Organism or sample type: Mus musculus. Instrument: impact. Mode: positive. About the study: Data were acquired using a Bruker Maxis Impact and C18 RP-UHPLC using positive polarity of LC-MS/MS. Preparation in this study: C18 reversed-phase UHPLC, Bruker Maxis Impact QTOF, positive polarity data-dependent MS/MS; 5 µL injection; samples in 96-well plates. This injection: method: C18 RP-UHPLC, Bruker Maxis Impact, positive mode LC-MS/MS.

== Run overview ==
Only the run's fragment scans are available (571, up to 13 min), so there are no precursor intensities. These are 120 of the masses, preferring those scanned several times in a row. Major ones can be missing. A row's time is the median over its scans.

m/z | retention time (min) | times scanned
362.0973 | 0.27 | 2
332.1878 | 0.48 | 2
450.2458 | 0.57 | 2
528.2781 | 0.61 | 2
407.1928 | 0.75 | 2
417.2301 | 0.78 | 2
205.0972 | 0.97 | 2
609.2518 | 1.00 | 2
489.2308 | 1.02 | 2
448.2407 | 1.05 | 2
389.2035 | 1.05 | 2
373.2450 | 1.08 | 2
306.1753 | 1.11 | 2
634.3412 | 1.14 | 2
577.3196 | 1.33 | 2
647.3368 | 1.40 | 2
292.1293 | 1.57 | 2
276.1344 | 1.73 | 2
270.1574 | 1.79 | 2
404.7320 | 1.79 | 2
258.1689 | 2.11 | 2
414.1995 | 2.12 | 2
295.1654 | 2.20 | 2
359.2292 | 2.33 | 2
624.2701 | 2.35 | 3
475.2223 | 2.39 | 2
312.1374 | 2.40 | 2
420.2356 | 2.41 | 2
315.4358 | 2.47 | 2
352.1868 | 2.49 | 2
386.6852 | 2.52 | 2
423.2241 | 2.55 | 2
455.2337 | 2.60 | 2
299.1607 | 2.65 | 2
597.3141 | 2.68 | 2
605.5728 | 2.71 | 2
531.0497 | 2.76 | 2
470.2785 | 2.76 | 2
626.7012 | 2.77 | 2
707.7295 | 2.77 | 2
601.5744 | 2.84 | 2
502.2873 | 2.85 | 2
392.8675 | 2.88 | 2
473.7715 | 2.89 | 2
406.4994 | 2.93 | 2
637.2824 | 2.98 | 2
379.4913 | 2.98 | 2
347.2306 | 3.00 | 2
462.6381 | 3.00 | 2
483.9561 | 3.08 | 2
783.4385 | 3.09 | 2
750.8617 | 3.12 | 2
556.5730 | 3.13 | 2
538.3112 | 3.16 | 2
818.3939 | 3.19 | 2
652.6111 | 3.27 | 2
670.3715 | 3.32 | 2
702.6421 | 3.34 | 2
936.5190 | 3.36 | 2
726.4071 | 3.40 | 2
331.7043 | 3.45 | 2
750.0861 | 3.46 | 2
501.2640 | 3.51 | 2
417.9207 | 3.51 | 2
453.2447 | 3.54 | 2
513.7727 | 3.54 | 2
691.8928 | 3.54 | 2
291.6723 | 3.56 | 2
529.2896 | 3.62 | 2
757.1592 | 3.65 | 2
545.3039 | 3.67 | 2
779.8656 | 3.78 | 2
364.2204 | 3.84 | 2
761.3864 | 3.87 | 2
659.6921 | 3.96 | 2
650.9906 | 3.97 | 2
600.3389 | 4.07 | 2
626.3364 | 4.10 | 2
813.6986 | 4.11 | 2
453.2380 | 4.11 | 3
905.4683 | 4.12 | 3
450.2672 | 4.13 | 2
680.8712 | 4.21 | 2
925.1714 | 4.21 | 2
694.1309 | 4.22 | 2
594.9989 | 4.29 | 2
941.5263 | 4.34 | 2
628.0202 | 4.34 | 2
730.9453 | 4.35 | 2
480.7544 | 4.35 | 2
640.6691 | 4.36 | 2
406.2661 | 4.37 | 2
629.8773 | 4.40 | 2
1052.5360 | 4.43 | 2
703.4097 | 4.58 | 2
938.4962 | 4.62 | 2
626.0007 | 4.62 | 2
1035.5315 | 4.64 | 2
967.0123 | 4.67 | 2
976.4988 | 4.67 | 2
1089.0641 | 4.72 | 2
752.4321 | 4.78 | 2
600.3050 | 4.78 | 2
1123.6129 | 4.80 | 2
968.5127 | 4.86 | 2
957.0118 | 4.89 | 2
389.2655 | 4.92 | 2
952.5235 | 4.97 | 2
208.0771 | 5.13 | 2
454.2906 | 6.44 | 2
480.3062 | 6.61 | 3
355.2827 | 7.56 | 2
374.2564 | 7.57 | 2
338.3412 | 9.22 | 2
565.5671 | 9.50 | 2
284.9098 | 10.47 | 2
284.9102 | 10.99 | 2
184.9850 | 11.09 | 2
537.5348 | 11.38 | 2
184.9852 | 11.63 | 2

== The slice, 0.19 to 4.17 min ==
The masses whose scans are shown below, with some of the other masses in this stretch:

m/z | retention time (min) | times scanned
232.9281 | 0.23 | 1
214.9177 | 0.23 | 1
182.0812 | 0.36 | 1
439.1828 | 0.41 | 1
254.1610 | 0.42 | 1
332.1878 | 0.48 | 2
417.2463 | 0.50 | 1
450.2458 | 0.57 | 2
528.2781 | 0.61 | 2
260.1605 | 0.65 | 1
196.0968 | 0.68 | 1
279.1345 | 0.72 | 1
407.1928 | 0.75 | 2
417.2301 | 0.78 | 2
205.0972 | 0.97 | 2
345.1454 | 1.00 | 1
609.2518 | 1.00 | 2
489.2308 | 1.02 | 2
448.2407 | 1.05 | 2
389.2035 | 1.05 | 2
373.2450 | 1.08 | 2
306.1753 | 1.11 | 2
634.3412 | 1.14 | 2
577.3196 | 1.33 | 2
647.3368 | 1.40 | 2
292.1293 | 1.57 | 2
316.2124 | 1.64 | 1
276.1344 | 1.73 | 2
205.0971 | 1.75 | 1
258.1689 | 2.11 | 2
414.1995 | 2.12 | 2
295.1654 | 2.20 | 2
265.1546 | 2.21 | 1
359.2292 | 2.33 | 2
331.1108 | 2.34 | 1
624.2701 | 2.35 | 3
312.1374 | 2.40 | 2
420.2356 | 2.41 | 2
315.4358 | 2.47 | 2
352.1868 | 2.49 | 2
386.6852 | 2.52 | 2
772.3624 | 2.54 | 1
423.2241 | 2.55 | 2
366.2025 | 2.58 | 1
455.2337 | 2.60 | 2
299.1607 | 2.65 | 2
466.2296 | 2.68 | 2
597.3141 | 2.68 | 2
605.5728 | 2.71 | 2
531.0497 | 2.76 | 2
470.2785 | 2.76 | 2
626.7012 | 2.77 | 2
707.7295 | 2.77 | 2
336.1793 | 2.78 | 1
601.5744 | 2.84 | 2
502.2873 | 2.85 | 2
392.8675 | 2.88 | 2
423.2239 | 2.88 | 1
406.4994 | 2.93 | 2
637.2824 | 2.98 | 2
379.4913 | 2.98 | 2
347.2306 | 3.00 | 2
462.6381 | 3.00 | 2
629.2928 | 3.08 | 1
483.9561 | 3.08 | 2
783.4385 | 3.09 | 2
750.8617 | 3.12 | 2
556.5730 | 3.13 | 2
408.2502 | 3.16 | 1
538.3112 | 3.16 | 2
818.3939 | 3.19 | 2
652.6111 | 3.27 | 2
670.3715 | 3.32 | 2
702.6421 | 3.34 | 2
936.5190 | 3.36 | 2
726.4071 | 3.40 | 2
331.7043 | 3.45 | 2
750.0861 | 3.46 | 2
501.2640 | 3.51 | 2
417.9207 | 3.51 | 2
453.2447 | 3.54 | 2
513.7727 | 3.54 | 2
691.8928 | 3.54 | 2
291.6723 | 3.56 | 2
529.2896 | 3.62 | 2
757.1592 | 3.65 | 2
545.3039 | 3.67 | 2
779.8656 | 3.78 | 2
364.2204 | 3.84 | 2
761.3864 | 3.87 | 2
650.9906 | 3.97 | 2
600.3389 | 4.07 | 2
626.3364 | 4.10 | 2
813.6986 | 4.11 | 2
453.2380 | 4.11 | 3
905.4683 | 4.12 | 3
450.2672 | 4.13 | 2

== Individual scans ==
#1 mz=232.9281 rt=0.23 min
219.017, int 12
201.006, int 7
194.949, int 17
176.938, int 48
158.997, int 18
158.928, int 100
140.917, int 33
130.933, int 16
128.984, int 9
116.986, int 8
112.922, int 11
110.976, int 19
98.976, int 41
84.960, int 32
Reads as inorganic or metal-containing ion. Confidence 0.80.

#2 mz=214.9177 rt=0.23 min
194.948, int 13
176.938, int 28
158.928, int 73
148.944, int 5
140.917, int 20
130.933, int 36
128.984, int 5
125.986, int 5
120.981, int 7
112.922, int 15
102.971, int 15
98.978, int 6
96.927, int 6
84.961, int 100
Reads as inorganic or metal-containing ion. Confidence 0.80.

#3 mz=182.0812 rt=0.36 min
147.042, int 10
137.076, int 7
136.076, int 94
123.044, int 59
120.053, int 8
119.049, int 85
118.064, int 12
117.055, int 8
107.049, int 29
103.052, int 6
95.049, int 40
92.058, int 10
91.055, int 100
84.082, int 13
Likely Tyrosine, NC(Cc1ccc(O)cc1)C(=O)O (C9H11NO3, [M+H]+). Confidence 0.89.
Candidates for C9H11NO3 [M+H]+, with the chance of each: Tyrosine, NC(Cc1ccc(O)cc1)C(=O)O: 0.89; other: 0.11
Assigned peaks: 147.042 C9H7O2+ (H2O + NH3 lost); 136.076 C8H10NO+ tyrosine immonium; 123.044 C7H7O2+ (C2H5NO lost); 119.049 C8H7O+ (CH5NO2 lost); 118.064 C8H8N+ (CH2O2 + H2O lost); 117.055 C5H9O3+ (C4H3N lost); 107.049 C7H7O+ hydroxybenzyl; 103.052 C8H7+ (CH5NO3 lost); 95.049 C6H7O+ (*c1ccc(O)cc1); 91.055 C7H7+ benzyl/tropylium; 84.082 C5H10N+ (C4H2O3 lost)

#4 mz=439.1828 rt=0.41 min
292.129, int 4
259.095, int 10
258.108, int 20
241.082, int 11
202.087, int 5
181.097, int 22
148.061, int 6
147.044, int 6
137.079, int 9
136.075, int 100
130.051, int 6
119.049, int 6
Tentatively Tyr-Gln-Glu, NC(=O)CCC(NC(=O)C(N)Cc1ccc(O)cc1)C(=O)NC(CCC(=O)O)C(=O)O or a related isomer (C19H26N4O8, [M+H]+). Confidence 0.65.
Assigned peaks: 292.129 C14H18N3O4+; 258.108 C10H16N3O5+; 241.082 C10H13N2O5+; 202.087 C12H12NO2+; 181.097 C9H13N2O2+; 148.061 C5H10NO4+; 147.044 C9H7O2+; 136.075 C8H10NO+; 130.051 C5H8NO3+; 119.049 C8H7O+

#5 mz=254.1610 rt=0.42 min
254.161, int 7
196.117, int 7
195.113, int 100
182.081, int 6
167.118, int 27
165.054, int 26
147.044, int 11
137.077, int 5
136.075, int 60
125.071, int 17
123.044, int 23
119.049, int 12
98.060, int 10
Tentatively Verpacamide A, NC(N)=NCCCC1NC(=O)C2CCCN2C1=O or a related isomer (C11H19N5O2, [M+H]+). Confidence 0.69.
Assigned peaks: 254.161 C11H20N5O2+ precursor; 195.113 C10H15N2O2+ (CH5N3 lost); 167.118 C9H15N2O+ (C2H5N3O lost); 136.075 C8H10NO+; 125.071 C6H9N2O+; 123.044 C7H7O2+; 119.049 C8H7O+; 98.060 C5H8NO+

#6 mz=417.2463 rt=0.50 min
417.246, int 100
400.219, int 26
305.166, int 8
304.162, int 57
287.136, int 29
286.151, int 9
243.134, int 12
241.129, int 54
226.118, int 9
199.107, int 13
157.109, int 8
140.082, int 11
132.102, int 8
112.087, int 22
Tentatively Arg-Glu-Ile, CCC(C)C(NC(=O)C(CCC(=O)O)NC(=O)C(N)CCCN=C(N)N)C(=O)O or a related isomer (C17H32N6O6, [M+H]+). Confidence 0.51.
Candidates for C17H32N6O6 [M+H]+, with the chance of each: Arg-Glu-Ile, CCC(C)C(NC(=O)C(CCC(=O)O)NC(=O)C(N)CCCN=C(N)N)C(=O)O: 0.16; Arg-Glu-Leu, CC(C)CC(NC(=O)C(CCC(=O)O)NC(=O)C(N)CCCN=C(N)N)C(=O)O: 0.10; other: 0.74
Assigned peaks: 417.246 C17H33N6O6+ precursor; 400.219 C17H30N5O6+ (NH3 lost); 241.129 C10H17N4O3+; 226.118 C10H16N3O3+; 199.107 C9H15N2O3+; 157.109 C6H13N4O+; 140.082 C6H10N3O+; 132.102 C6H14NO2+; 112.087 C5H10N3+

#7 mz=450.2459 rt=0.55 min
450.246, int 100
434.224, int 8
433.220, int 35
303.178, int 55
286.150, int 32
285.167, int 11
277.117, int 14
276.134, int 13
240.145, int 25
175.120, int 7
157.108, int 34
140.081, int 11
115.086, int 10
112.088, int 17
[M+H]+ of C20H31N7O5; probably Arg-Gln-Phe, NC(=O)CCC(NC(=O)C(N)CCCN=C(N)N)C(=O)NC(Cc1ccccc1)C(=O)O or a near isomer. Confidence 0.75.
Assigned peaks: 450.246 C20H32N7O5+ precursor; 433.220 C20H29N6O5+ (NH3 lost); 277.117 C14H17N2O4+; 240.145 C10H18N5O2+; 157.108 C6H13N4O+; 140.081 C6H10N3O+; 115.086 C5H11N2O+

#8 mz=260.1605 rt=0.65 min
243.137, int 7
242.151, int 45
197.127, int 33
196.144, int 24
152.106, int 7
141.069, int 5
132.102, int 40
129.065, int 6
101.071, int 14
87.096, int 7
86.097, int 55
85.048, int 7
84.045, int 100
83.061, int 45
Tentatively Gln-Leu, CC(C)CC(NC(=O)C(N)CCC(N)=O)C(=O)O or a related isomer (C11H21N3O4, [M+H]+). Confidence 0.55.
Assigned peaks: 242.151 C11H20N3O3+ (H2O lost); 197.127 C10H17N2O2+ (CH5NO2 lost); 196.144 C10H18N3O+ (CH2O2 + H2O lost); 152.106 C9H14NO+; 132.102 C6H14NO2+; 129.065 C5H9N2O2+; 101.071 C4H9N2O+; 86.097 C5H12N+; 84.045 C4H6NO+; 83.061 C4H7N2+

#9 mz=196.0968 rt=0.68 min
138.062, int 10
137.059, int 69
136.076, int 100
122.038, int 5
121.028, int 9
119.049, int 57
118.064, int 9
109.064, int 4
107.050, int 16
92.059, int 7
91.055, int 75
Likely Tyrosine methyl ester, COC(=O)C(N)Cc1ccc(O)cc1 (C10H13NO3, [M+H]+). Confidence 0.81.
Candidates for C10H13NO3 [M+H]+, with the chance of each: Tyrosine methyl ester, COC(=O)C(N)Cc1ccc(O)cc1: 0.81; other: 0.19
Assigned peaks: 137.059 C8H9O2+ (C2H5NO lost); 136.076 C8H10NO+ tyrosine immonium; 121.028 C7H5O2+ (C3H9NO lost); 119.049 C8H7O+ (C2H7NO2 lost); 118.064 C8H8N+ (C2H6O3 lost); 109.064 C7H9O+ (*Cc1ccc(O)cc1); 107.050 C7H7O+ hydroxybenzyl; 91.055 C7H7+ benzyl/tropylium

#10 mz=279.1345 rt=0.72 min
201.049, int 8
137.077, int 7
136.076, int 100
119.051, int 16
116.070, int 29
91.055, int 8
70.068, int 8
[M+H]+ of C14H18N2O4; probably tyrosyl-proline, NC(Cc1ccc(O)cc1)C(=O)N1CCCC1C(=O)O or a near isomer. Confidence 0.78.
Assigned peaks: 136.076 C8H10NO+; 116.070 C5H10NO2+; 91.055 C7H7+

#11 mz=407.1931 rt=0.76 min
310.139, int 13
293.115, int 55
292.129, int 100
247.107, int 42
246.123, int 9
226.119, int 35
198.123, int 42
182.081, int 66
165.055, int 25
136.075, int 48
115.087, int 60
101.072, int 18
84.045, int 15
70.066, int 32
[M+H]+ of C19H26N4O6; probably Pro-Gln-Tyr, NC(=O)CCC(NC(=O)C1CCCN1)C(=O)NC(Cc1ccc(O)cc1)C(=O)O or a near isomer. Confidence 0.79.
Assigned peaks: 310.139 C14H20N3O5+ (C5H7NO lost); 292.129 C14H18N3O4+; 247.107 C13H15N2O3+; 246.123 C13H16N3O2+; 198.123 C9H16N3O2+; 182.081 C9H12NO3+; 165.055 C9H9O3+; 136.075 C8H10NO+; 115.087 C5H11N2O+; 101.072 C4H9N2O+; 84.045 C4H6NO+; 70.066 C4H8N+

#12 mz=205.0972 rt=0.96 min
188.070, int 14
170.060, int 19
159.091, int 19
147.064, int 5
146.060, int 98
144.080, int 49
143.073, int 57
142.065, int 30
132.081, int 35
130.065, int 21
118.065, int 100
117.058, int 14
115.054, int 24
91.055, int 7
Likely Tryptophan, NC(Cc1c[nH]c2ccccc12)C(=O)O (C11H12N2O2, [M+H]+). Confidence 0.72.
Candidates for C11H12N2O2 [M+H]+, with the chance of each: Tryptophan, NC(Cc1c[nH]c2ccccc12)C(=O)O: 0.72; other: 0.28
Assigned peaks: 188.070 C11H10NO2+ (NH3 lost); 170.060 C11H8NO+ (H2O + NH3 lost); 159.091 C10H11N2+ tryptophan immonium; 146.060 C9H8NO+ (C2H5NO lost); 144.080 C10H10N+ (CH3NO2 lost); 142.065 C10H8N+ (CH5NO2 lost); 132.081 C9H10N+ (*Cc1c[nH]c2ccccc12); 130.065 C9H8N+ indolylmethyl (quinolinium); 118.065 C8H8N+ (*c1c[nH]c2ccccc12); 115.054 C9H7+ (C2H6N2O2 lost); 91.055 C7H7+

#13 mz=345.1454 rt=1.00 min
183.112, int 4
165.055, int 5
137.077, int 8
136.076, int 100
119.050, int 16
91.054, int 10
Tentatively Tyr-Tyr, NC(Cc1ccc(O)cc1)C(=O)NC(Cc1ccc(O)cc1)C(=O)O or a related isomer (C18H20N2O5, [M+H]+). Confidence 0.69. Likely class: Carboxylic acids and derivatives.
Assigned peaks: 183.112 C9H15N2O2+; 165.055 C9H9O3+; 136.076 C8H10NO+; 119.050 C8H7O+; 91.054 C7H7+

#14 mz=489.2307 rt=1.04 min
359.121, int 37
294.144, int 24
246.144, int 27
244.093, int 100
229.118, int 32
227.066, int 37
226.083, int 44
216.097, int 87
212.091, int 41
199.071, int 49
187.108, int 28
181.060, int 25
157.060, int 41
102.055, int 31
Tentatively CCC(C)C(NC(=O)C(CC(N)=O)NC(=O)C(CCC(=O)O)NC(=O)C(N)CC(N)=O)C(=O)O or a related isomer (C19H32N6O9, [M+H]+). Confidence 0.52.
Candidates for C19H32N6O9 [M+H]+, with the chance of each: CCC(C)C(NC(=O)C(CC(N)=O)NC(=O)C(CCC(=O)O)NC(=O)C(N)CC(N)=O)C(=O)O: 0.25; CC(C)CC(NC(=O)C(CC(N)=O)NC(=O)C(CCC(=O)O)NC(=O)C(N)CC(N)=O)C(=O)O (in silico): 0.08; other: 0.67
Assigned peaks: 294.144 C14H20N3O4+; 246.144 C10H20N3O4+; 244.093 C9H14N3O5+; 216.097 C8H14N3O4+; 187.108 C8H15N2O3+; 181.060 C8H9N2O3+; 157.060 C6H9N2O3+; 102.055 C4H8NO2+

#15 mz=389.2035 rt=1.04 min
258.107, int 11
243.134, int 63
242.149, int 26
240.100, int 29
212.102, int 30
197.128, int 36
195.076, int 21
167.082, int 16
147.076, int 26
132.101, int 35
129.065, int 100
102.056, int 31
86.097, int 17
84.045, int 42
Tentatively Glu-Gln-Leu, CC(C)CC(NC(=O)C(CCC(N)=O)NC(=O)C(N)CCC(=O)O)C(=O)O or a related isomer (C16H28N4O7, [M+H]+). Confidence 0.51. Likely class: Carboxylic acids and derivatives.
Candidates for C16H28N4O7 [M+H]+, with the chance of each: Glu-Gln-Leu, CC(C)CC(NC(=O)C(CCC(N)=O)NC(=O)C(N)CCC(=O)O)C(=O)O: 0.24; Glu-Gln-Ile, CCC(C)C(NC(=O)C(CCC(N)=O)NC(=O)C(N)CCC(=O)O)C(=O)O: 0.06; Gln-Glu-Leu, CC(C)CC(NC(=O)C(CCC(=O)O)NC(=O)C(N)CCC(N)=O)C(=O)O: 0.03; other: 0.67
Assigned peaks: 258.107 C10H16N3O5+; 243.134 C11H19N2O4+; 242.149 C11H20N3O3+; 212.102 C9H14N3O3+; 197.128 C10H17N2O2+; 195.076 C9H11N2O3+; 167.082 C8H11N2O2+; 147.076 C5H11N2O3+; 132.101 C6H14NO2+; 129.065 C5H9N2O2+; 102.056 C4H8NO2+; 86.097 C5H12N+; 84.045 C4H6NO+

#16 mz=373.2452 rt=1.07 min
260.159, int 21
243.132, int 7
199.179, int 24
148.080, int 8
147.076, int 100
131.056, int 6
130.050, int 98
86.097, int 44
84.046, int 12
C17H33N4O5+; most likely C17H32N4O5 as [M+H]+. No structure assigned. Confidence 1.00.
Candidates for C17H32N4O5 [M+H]+, with the chance of each: Leu-Leu-Gln, CC(C)CC(N)C(=O)NC(CC(C)C)C(=O)NC(CCC(N)=O)C(=O)O: 0.12; Ile-Ile-Gln, CCC(C)C(N)C(=O)NC(C(=O)NC(CCC(N)=O)C(=O)O)C(C)CC: 0.09; Leu-Ile-Gln, CCC(C)C(NC(=O)C(N)CC(C)C)C(=O)NC(CCC(N)=O)C(=O)O: 0.08; Ile-Leu-Gln, CCC(C)C(N)C(=O)NC(CC(C)C)C(=O)NC(CCC(N)=O)C(=O)O: 0.07; other: 0.64
Assigned peaks: 260.159 C11H22N3O4+; 243.132 C11H19N2O4+; 199.179 C11H23N2O+; 147.076 C5H11N2O3+; 130.050 C5H8NO3+; 86.097 C5H12N+

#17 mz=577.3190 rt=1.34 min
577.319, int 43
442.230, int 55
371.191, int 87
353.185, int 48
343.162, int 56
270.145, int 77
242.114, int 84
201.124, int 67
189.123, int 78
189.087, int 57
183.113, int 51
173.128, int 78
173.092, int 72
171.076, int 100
[M+H]+ of C24H44N6O10; probably CC(NC(=O)C(NC(=O)C(CO)NC(=O)C(NC(=O)C(N)C(C)C)C(C)O)C(C)O)C(=O)NC(C(=O)O)C(C)C or a near isomer. Confidence 0.71. Likely class: Carboxylic acids and derivatives.
Assigned peaks: 577.319 C24H45N6O10+ precursor; 353.185 C21H25N2O3+; 189.123 C8H17N2O3+; 183.113 C9H15N2O2+; 173.128 C8H17N2O2+; 173.092 C7H13N2O3+; 171.076 C7H11N2O3+

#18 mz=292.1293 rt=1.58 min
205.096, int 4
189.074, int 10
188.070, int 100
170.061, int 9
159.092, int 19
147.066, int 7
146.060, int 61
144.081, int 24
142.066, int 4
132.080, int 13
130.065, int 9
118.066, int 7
Tentatively NC(CO)C(=O)NC(Cc1c[nH]c2ccccc12)C(=O)O or a related isomer (C14H17N3O4, [M+H]+). Confidence 0.68. Likely class: Carboxylic acids and derivatives.
Assigned peaks: 205.096 C11H13N2O2+ (C3H5NO2 lost); 188.070 C11H10NO2+; 170.061 C11H8NO+; 159.092 C10H11N2+; 146.060 C9H8NO+; 144.081 C10H10N+; 142.066 C10H8N+; 132.080 C9H10N+; 130.065 C9H8N+; 118.066 C8H8N+

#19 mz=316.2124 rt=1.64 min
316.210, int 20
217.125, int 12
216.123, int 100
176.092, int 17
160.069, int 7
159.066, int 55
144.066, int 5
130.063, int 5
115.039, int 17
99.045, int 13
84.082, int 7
Tentatively COC(=O)CCC(=O)OCCN1C(C)(C)CC(O)CC1(C)C (C16H29NO5, [M+H]+). Confidence 0.63.
Candidates for C16H29NO5 [M+H]+, with the chance of each: COC(=O)CCC(=O)OCCN1C(C)(C)CC(O)CC1(C)C: 0.63; C=C(CC(=O)OC)OOCCN1C(C)(C)CC(O)CC1(C)C: 0.06; COC(=O)CCC(=O)OCCN1C(C)(C)CCC(O)C1(C)C: 0.03; other: 0.28
Assigned peaks: 316.210 C16H30NO5+ precursor; 216.123 C10H18NO4+; 176.092 C7H14NO4+; 159.066 C7H11O4+; 144.066 C6H10NO3+; 130.063 C9H8N+; 115.039 C5H7O3+; 99.045 C5H7O2+; 84.082 C5H10N+

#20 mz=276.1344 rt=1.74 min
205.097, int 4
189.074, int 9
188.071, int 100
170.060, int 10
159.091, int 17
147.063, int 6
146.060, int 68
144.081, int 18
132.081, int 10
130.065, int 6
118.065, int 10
[M+H]+ of C14H17N3O3; probably Alanyl-tryptophan, CC(N)C(=O)NC(Cc1c[nH]c2ccccc12)C(=O)O or a near isomer. Confidence 0.71.
Assigned peaks: 205.097 C11H13N2O2+ (C3H5NO lost); 188.071 C11H10NO2+ (C3H8N2O lost); 170.060 C11H8NO+; 159.091 C10H11N2+; 146.060 C9H8NO+; 144.081 C10H10N+; 132.081 C9H10N+; 130.065 C9H8N+; 118.065 C8H8N+

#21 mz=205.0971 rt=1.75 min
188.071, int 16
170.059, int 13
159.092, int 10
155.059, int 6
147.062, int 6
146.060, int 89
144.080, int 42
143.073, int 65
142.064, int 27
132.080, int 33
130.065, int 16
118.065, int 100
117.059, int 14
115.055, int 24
Likely Tryptophan, NC(Cc1c[nH]c2ccccc12)C(=O)O (C11H12N2O2, [M+H]+). Confidence 0.72.
Candidates for C11H12N2O2 [M+H]+, with the chance of each: Tryptophan, NC(Cc1c[nH]c2ccccc12)C(=O)O: 0.72; other: 0.28
Assigned peaks: 188.071 C11H10NO2+ (NH3 lost); 170.059 C11H8NO+ (H2O + NH3 lost); 159.092 C10H11N2+ tryptophan immonium; 155.059 C10H7N2+; 146.060 C9H8NO+ (C2H5NO lost); 144.080 C10H10N+ (CH3NO2 lost); 142.064 C10H8N+ (CH5NO2 lost); 132.080 C9H10N+ (*Cc1c[nH]c2ccccc12); 130.065 C9H8N+ indolylmethyl (quinolinium); 118.065 C8H8N+ (*c1c[nH]c2ccccc12); 115.055 C9H7+ (C2H6N2O2 lost)

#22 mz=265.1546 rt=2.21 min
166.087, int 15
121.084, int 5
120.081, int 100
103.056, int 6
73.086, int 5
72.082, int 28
C14H21N2O3+; most likely C14H20N2O3 as [M+H]+. No structure assigned. Confidence 1.00.
Candidates for C14H20N2O3 [M+H]+, with the chance of each: Valylphenylalanine, CC(C)C(N)C(=O)NC(Cc1ccccc1)C(=O)O: 0.10; other: 0.90
Assigned peaks: 166.087 C9H12NO2+ (C5H9NO lost); 103.056 C8H7+; 72.082 C4H10N+

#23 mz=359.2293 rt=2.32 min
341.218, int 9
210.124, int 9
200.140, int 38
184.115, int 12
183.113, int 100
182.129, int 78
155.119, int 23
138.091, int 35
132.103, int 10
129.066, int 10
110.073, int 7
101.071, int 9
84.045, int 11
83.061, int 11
Tentatively Gln-Val-Leu, CC(C)CC(NC(=O)C(NC(=O)C(N)CCC(N)=O)C(C)C)C(=O)O or a related isomer (C16H30N4O5, [M+H]+). Confidence 0.52. Likely class: Carboxylic acids and derivatives.
Candidates for C16H30N4O5 [M+H]+, with the chance of each: Gln-Val-Leu, CC(C)CC(NC(=O)C(NC(=O)C(N)CCC(N)=O)C(C)C)C(=O)O: 0.37; Gln-Val-Ile, CCC(C)C(NC(=O)C(NC(=O)C(N)CCC(N)=O)C(C)C)C(=O)O: 0.11; other: 0.52
Assigned peaks: 341.218 C16H29N4O4+ (H2O lost); 210.124 C10H16N3O2+; 183.113 C9H15N2O2+; 182.129 C9H16N3O+; 155.119 C8H15N2O+; 138.091 C8H12NO+; 132.103 C6H14NO2+; 129.066 C5H9N2O2+; 101.071 C4H9N2O+; 84.045 C4H6NO+; 83.061 C4H7N2+

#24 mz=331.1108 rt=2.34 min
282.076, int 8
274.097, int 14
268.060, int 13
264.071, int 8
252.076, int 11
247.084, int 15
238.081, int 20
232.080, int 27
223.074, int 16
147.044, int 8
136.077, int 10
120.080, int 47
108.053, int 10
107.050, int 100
Best ion formula, uncertain: C17H19N2O3S+. This scan alone may not settle the call. Confidence 0.73.
Assigned peaks: 247.084 C16H11N2O+; 232.080 C13H14NOS+ (C4H5NO2 lost); 223.074 C15H11O2+; 147.044 C9H7O2+; 107.050 C7H7O+

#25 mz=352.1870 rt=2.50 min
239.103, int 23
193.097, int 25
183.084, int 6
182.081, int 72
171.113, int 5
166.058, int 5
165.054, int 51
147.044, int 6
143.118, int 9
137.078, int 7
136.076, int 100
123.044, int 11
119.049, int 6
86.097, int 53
Tentatively Leu-Gly-Tyr, CC(C)CC(N)C(=O)NCC(=O)NC(Cc1ccc(O)cc1)C(=O)O or a related isomer (C17H25N3O5, [M+H]+). Confidence 0.51.
Assigned peaks: 239.103 C11H15N2O4+; 193.097 C10H13N2O2+; 182.081 C9H12NO3+; 171.113 C8H15N2O2+; 165.054 C9H9O3+; 147.044 C9H7O2+; 143.118 C7H15N2O+; 136.076 C8H10NO+; 123.044 C7H7O2+; 119.049 C8H7O+; 86.097 C5H12N+

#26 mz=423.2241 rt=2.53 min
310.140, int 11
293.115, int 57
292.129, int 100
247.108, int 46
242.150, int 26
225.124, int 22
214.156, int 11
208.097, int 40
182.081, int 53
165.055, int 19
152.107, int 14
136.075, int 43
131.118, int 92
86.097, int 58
Tentatively Leu-Gln-Tyr, CC(C)CC(N)C(=O)NC(CCC(N)=O)C(=O)NC(Cc1ccc(O)cc1)C(=O)O or a related isomer (C20H30N4O6, [M+H]+). Confidence 0.52.
Candidates for C20H30N4O6 [M+H]+, with the chance of each: Leu-Gln-Tyr, CC(C)CC(N)C(=O)NC(CCC(N)=O)C(=O)NC(Cc1ccc(O)cc1)C(=O)O: 0.41; Ile-Gln-Tyr, CCC(C)C(N)C(=O)NC(CCC(N)=O)C(=O)NC(Cc1ccc(O)cc1)C(=O)O: 0.16; other: 0.43
Assigned peaks: 225.124 C11H17N2O3+; 208.097 C11H14NO3+; 182.081 C9H12NO3+; 165.055 C9H9O3+; 152.107 C9H14NO+; 136.075 C8H10NO+; 131.118 C6H15N2O+; 86.097 C5H12N+

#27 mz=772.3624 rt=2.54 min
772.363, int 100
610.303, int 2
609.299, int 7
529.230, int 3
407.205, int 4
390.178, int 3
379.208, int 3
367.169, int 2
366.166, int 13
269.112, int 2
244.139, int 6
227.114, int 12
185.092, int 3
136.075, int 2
C35H50N9O11+; most likely C35H49N9O11 as [M+H]+. No structure assigned. Confidence 0.87.
Candidates for C35H49N9O11 [M+H]+, with the chance of each: N=C(N)NCCCC(NC(=O)C(N)CO)C(=O)NC(Cc1ccc(O)cc1)C(=O)N1CCCC1C(=O)NC(CO)C(=O)NC(Cc1ccc(O)cc1)C(=O)O (in silico): 0.22; other: 0.78
Assigned peaks: 772.363 C35H50N9O11+ precursor; 244.139 C9H18N5O3+; 185.092 C8H13N2O3+; 136.075 C8H10NO+

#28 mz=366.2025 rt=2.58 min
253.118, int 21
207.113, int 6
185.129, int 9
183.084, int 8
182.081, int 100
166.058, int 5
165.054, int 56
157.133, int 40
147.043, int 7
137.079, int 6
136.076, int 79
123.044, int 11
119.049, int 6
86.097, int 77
C18H28N3O5+; most likely C18H27N3O5 as [M+H]+. No structure assigned. This scan alone may not settle the call. Confidence 0.84.
Candidates for C18H27N3O5 [M+H]+, with the chance of each: Ile-Ala-Tyr, CCC(C)C(N)C(=O)NC(C)C(=O)NC(Cc1ccc(O)cc1)C(=O)O: 0.06; Leu-Ala-Tyr, CC(C)CC(N)C(=O)NC(C)C(=O)NC(Cc1ccc(O)cc1)C(=O)O: 0.05; other: 0.89
Assigned peaks: 207.113 C11H15N2O2+; 185.129 C9H17N2O2+; 182.081 C9H12NO3+; 165.054 C9H9O3+; 157.133 C8H17N2O+; 147.043 C9H7O2+; 136.076 C8H10NO+; 123.044 C7H7O2+; 119.049 C8H7O+; 86.097 C5H12N+

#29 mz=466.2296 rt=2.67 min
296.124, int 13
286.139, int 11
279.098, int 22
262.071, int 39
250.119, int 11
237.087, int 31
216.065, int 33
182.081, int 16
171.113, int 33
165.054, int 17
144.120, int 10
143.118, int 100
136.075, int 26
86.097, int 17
C21H32N5O7+; most likely C21H31N5O7 as [M+H]+. No structure assigned. Confidence 0.85. Likely class: Polypeptides. This scan alone may not settle the call.
Candidates for C21H31N5O7 [M+H]+, with the chance of each: CC(C)CC(NC(=O)CN)C(=O)NC(CC(N)=O)C(=O)NC(Cc1ccc(O)cc1)C(=O)O (in silico): 0.14; CCC(C)C(NC(=O)CN)C(=O)NC(CC(N)=O)C(=O)NC(Cc1ccc(O)cc1)C(=O)O (in silico): 0.03; other: 0.83
Assigned peaks: 262.071 C13H12NO5+; 250.119 C12H16N3O3+; 237.087 C11H13N2O4+; 216.065 C12H10NO3+; 182.081 C9H12NO3+; 171.113 C8H15N2O2+; 165.054 C9H9O3+; 143.118 C7H15N2O+; 136.075 C8H10NO+; 86.097 C5H12N+

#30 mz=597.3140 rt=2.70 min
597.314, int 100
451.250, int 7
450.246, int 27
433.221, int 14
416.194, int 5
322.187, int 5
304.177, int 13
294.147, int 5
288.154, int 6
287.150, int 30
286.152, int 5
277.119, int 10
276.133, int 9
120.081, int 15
C29H41N8O6+; most likely C29H40N8O6 as [M+H]+. No structure assigned. This scan alone may not settle the call. Confidence 0.89.
Candidates for C29H40N8O6 [M+H]+, with the chance of each: N=C(N)NCCCC(NC(=O)C(N)Cc1ccccc1)C(=O)NC(CCC(N)=O)C(=O)NC(Cc1ccccc1)C(=O)O (in silico): 0.19; other: 0.81
Assigned peaks: 597.314 C29H41N8O6+ precursor; 276.133 C14H18N3O3+

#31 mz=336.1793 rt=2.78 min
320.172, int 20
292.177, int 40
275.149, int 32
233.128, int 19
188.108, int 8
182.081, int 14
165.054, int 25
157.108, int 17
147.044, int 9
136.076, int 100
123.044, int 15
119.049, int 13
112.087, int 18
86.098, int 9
C18H26NO5+; most likely C18H25NO5 as [M+H]+. No structure assigned. Confidence 0.75.
Assigned peaks: 188.108 C12H14NO+; 182.081 C9H12NO3+; 165.054 C9H9O3+; 147.044 C9H7O2+; 136.076 C8H10NO+; 123.044 C7H7O2+; 119.049 C8H7O+; 86.098 C5H12N+

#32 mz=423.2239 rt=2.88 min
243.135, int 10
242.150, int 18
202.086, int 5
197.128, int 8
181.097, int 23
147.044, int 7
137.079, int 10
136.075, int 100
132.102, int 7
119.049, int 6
Best ion formula, uncertain: C20H31N4O6+. This scan alone may not settle the call. Confidence 0.71.
Candidates for C20H30N4O6 [M+H]+, with the chance of each: NCCCCN(CCCN)C(=O)C(Cc1ccc(O)cc1)NC(=O)C1OC1C(=O)O: 0.10; Tyr-Gln-Leu, CC(C)CC(NC(=O)C(CCC(N)=O)NC(=O)C(N)Cc1ccc(O)cc1)C(=O)O: 0.07; Gln-Tyr-Ile, CCC(C)C(NC(=O)C(Cc1ccc(O)cc1)NC(=O)C(N)CCC(N)=O)C(=O)O: 0.03; other: 0.80
Assigned peaks: 242.150 C11H20N3O3+; 202.086 C12H12NO2+; 197.128 C10H17N2O2+; 181.097 C9H13N2O2+; 147.044 C9H7O2+; 136.075 C8H10NO+; 132.102 C6H14NO2+; 119.049 C8H7O+

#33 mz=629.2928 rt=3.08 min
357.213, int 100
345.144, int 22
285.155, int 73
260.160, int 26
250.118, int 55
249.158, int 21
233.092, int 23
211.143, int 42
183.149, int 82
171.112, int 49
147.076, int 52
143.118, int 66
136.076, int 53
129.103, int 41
C30H41N6O9+; most likely C30H40N6O9 as [M+H]+. No structure assigned. This scan alone may not settle the call. Confidence 0.85.
Candidates for C30H40N6O9 [M+H]+, with the chance of each: CC(C)CC(NC(=O)CN)C(=O)NC(CC(N)=O)C(=O)NC(Cc1ccc(O)cc1)C(=O)NC(Cc1ccc(O)cc1)C(=O)O (in silico): 0.10; other: 0.90
Assigned peaks: 260.160 C11H22N3O4+; 250.118 C12H16N3O3+; 249.158 C14H21N2O2+; 233.092 C12H13N2O3+; 211.143 C11H19N2O2+; 183.149 C10H19N2O+; 171.112 C8H15N2O2+; 147.076 C5H11N2O3+; 143.118 C7H15N2O+; 136.076 C8H10NO+

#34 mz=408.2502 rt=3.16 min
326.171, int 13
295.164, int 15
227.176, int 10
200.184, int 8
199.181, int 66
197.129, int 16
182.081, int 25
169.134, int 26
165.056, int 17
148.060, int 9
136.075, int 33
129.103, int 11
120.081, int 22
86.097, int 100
Tentatively Ile-Ile-Tyr, CCC(C)C(N)C(=O)NC(C(=O)NC(Cc1ccc(O)cc1)C(=O)O)C(C)CC or a related isomer (C21H33N3O5, [M+H]+). Confidence 0.52.
Candidates for C21H33N3O5 [M+H]+, with the chance of each: Ile-Ile-Tyr, CCC(C)C(N)C(=O)NC(C(=O)NC(Cc1ccc(O)cc1)C(=O)O)C(C)CC: 0.13; Ile-Leu-Tyr, CCC(C)C(N)C(=O)NC(CC(C)C)C(=O)NC(Cc1ccc(O)cc1)C(=O)O: 0.08; Leu-Leu-Tyr, CC(C)CC(N)C(=O)NC(CC(C)C)C(=O)NC(Cc1ccc(O)cc1)C(=O)O: 0.06; Leu-Ile-Tyr, CCC(C)C(NC(=O)C(N)CC(C)C)C(=O)NC(Cc1ccc(O)cc1)C(=O)O: 0.06; other: 0.67
Assigned peaks: 199.181 C11H23N2O+; 197.129 C10H17N2O2+; 182.081 C9H12NO3+; 169.134 C9H17N2O+; 148.060 C5H10NO4+; 136.075 C8H10NO+; 86.097 C5H12N+

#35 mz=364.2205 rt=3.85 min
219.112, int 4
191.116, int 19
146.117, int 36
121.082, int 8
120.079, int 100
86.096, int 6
C19H30N3O4+; most likely C19H29N3O4 as [M+H]+. No structure assigned. This scan alone may not settle the call. Confidence 0.83.
Assigned peaks: 219.112 C12H15N2O2+; 191.116 C11H15N2O+; 146.117 C7H16NO2+; 86.096 C5H12N+

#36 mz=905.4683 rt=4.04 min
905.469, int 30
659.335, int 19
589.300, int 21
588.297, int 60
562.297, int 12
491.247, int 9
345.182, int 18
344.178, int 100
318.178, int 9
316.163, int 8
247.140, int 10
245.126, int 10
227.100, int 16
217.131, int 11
C46H65N8O11+; most likely C46H64N8O11 as [M+H]+. No structure assigned. This scan alone may not settle the call. Confidence 0.75.
Candidates for C46H64N8O11 [M+H]+, with the chance of each: CC(NC(=O)C(N)C(C)C)C(=O)N1CCCC1C(=O)NC(Cc1ccccc1)C(=O)N1CCCC1C(=O)NC(CCC(=O)O)C(=O)NC(C(=O)NC(Cc1ccccc1)C(=O)O)C(C)C: 0.23; CC(C)CC(NC(=O)CN)C(=O)N1CCCC1C(=O)NC(Cc1ccccc1)C(=O)N1CCCC1C(=O)NC(CCC(=O)O)C(=O)NC(C(=O)NC(Cc1ccccc1)C(=O)O)C(C)C (in silico): 0.03; other: 0.74

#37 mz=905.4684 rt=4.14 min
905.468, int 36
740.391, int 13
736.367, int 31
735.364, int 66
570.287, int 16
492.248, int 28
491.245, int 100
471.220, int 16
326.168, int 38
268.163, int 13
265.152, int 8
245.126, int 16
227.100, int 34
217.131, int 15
Tentatively CC(NC(=O)C(N)C(C)C)C(=O)N1CCCC1C(=O)NC(Cc1ccccc1)C(=O)N1CCCC1C(=O)NC(CCC(=O)O)C(=O)NC(C(=O)NC(Cc1ccccc1)C(=O)O)C(C)C or a related isomer (C46H64N8O11, [M+H]+). This scan alone may not settle the call. Confidence 0.51.
Candidates for C46H64N8O11 [M+H]+, with the chance of each: CC(NC(=O)C(N)C(C)C)C(=O)N1CCCC1C(=O)NC(Cc1ccccc1)C(=O)N1CCCC1C(=O)NC(CCC(=O)O)C(=O)NC(C(=O)NC(Cc1ccccc1)C(=O)O)C(C)C: 0.25; CC(C)CC(NC(=O)CN)C(=O)N1CCCC1C(=O)NC(Cc1ccccc1)C(=O)N1CCCC1C(=O)NC(CCC(=O)O)C(=O)NC(C(=O)NC(Cc1ccccc1)C(=O)O)C(C)C (in silico): 0.03; other: 0.72

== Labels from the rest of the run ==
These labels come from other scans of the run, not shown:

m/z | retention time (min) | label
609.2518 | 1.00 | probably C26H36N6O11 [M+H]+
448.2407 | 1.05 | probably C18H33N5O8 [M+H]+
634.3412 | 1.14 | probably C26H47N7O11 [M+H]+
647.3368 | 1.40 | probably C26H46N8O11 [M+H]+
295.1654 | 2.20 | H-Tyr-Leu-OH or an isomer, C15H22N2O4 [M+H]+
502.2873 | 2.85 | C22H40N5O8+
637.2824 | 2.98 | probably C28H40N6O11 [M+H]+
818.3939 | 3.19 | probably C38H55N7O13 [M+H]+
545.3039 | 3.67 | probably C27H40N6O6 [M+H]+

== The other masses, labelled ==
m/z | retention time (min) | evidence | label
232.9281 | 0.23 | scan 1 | probably an inorganic or metal-containing ion
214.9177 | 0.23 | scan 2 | probably an inorganic or metal-containing ion
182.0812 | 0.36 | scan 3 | likely Tyrosine, C9H11NO3 [M+H]+
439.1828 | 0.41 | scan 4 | tentatively Tyr-Gln-Glu or an isomer, C19H26N4O8 [M+H]+
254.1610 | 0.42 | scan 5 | tentatively Verpacamide A or an isomer, C11H19N5O2 [M+H]+
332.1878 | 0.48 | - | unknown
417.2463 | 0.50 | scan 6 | tentatively Arg-Glu-Ile or an isomer, C17H32N6O6 [M+H]+
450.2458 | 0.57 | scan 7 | likely Arg-Gln-Phe or an isomer, C20H31N7O5 [M+H]+
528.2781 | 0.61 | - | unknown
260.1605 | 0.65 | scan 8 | tentatively Gln-Leu or an isomer, C11H21N3O4 [M+H]+
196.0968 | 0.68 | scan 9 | likely Tyrosine methyl ester, C10H13NO3 [M+H]+
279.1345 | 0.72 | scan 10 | likely tyrosyl-proline or an isomer, C14H18N2O4 [M+H]+
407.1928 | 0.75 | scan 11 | likely Pro-Gln-Tyr or an isomer, C19H26N4O6 [M+H]+
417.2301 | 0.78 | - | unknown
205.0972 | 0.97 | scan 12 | likely Tryptophan, C11H12N2O2 [M+H]+
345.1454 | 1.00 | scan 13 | tentatively Tyr-Tyr or an isomer, C18H20N2O5 [M+H]+
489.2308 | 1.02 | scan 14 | tentatively CCC(C)C(NC(=O)C(CC(N)=O)NC(=O)C(CCC(=O)O)NC(=O)C(N)CC(N)=O)C(=O)O or an isomer, C19H32N6O9 [M+H]+
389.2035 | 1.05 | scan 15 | tentatively Glu-Gln-Leu or an isomer, C16H28N4O7 [M+H]+
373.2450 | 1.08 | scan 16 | probably C17H32N4O5 [M+H]+
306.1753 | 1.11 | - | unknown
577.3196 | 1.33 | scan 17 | likely CC(NC(=O)C(NC(=O)C(CO)NC(=O)C(NC(=O)C(N)C(C)C)C(C)O)C(C)O)C(=O)NC(C(=O)O)C(C)C or an isomer, C24H44N6O10 [M+H]+
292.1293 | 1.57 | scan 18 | tentatively NC(CO)C(=O)NC(Cc1c[nH]c2ccccc12)C(=O)O or an isomer, C14H17N3O4 [M+H]+
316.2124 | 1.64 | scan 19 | tentatively COC(=O)CCC(=O)OCCN1C(C)(C)CC(O)CC1(C)C, C16H29NO5 [M+H]+, usually a lab contaminant
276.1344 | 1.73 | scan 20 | likely Alanyl-tryptophan or an isomer, C14H17N3O3 [M+H]+
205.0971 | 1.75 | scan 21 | likely Tryptophan, C11H12N2O2 [M+H]+
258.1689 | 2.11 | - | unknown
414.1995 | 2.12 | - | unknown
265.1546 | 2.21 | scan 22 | probably C14H20N2O3 [M+H]+
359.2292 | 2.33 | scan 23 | tentatively Gln-Val-Leu or an isomer, C16H30N4O5 [M+H]+
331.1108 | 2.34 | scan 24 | tentatively C17H19N2O3S+
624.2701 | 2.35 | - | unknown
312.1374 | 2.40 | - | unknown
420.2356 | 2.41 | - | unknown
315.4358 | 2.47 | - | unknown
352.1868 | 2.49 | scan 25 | tentatively Leu-Gly-Tyr or an isomer, C17H25N3O5 [M+H]+
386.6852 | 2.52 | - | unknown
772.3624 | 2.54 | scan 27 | probably C35H49N9O11 [M+H]+
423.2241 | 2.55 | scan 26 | tentatively Leu-Gln-Tyr or an isomer, C20H30N4O6 [M+H]+
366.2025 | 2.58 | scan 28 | probably C18H27N3O5 [M+H]+
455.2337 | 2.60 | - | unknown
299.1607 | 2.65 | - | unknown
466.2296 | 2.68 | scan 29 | probably C21H31N5O7 [M+H]+
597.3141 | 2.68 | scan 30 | probably C29H40N8O6 [M+H]+
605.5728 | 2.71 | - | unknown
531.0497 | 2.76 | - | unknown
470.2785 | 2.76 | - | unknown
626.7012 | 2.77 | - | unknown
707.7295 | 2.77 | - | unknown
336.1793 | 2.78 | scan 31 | probably C18H25NO5 [M+H]+
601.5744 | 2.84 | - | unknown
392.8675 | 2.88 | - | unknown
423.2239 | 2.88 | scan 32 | tentatively C20H31N4O6+
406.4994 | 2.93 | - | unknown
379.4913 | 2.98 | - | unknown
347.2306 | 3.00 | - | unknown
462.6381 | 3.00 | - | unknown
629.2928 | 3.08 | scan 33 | probably C30H40N6O9 [M+H]+
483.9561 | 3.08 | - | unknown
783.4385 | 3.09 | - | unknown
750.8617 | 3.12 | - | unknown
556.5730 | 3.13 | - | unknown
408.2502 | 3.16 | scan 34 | tentatively Ile-Ile-Tyr or an isomer, C21H33N3O5 [M+H]+
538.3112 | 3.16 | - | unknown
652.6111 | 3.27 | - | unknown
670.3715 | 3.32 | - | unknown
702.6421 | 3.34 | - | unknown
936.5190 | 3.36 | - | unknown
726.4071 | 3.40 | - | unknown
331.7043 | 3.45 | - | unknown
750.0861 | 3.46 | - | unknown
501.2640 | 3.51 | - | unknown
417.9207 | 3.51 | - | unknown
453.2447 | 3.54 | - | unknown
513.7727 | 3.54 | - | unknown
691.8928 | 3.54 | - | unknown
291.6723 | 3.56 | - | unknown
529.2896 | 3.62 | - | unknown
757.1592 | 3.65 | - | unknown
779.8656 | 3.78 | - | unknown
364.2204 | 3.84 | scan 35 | probably C19H29N3O4 [M+H]+
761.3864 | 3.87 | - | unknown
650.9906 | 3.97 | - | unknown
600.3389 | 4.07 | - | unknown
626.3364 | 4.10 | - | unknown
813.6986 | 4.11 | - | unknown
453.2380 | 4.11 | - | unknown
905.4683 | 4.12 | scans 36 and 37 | tentatively CC(NC(=O)C(N)C(C)C)C(=O)N1CCCC1C(=O)NC(Cc1ccccc1)C(=O)N1CCCC1C(=O)NC(CCC(=O)O)C(=O)NC(C(=O)NC(Cc1ccccc1)C(=O)O)C(C)C or an isomer, C46H64N8O11 [M+H]+
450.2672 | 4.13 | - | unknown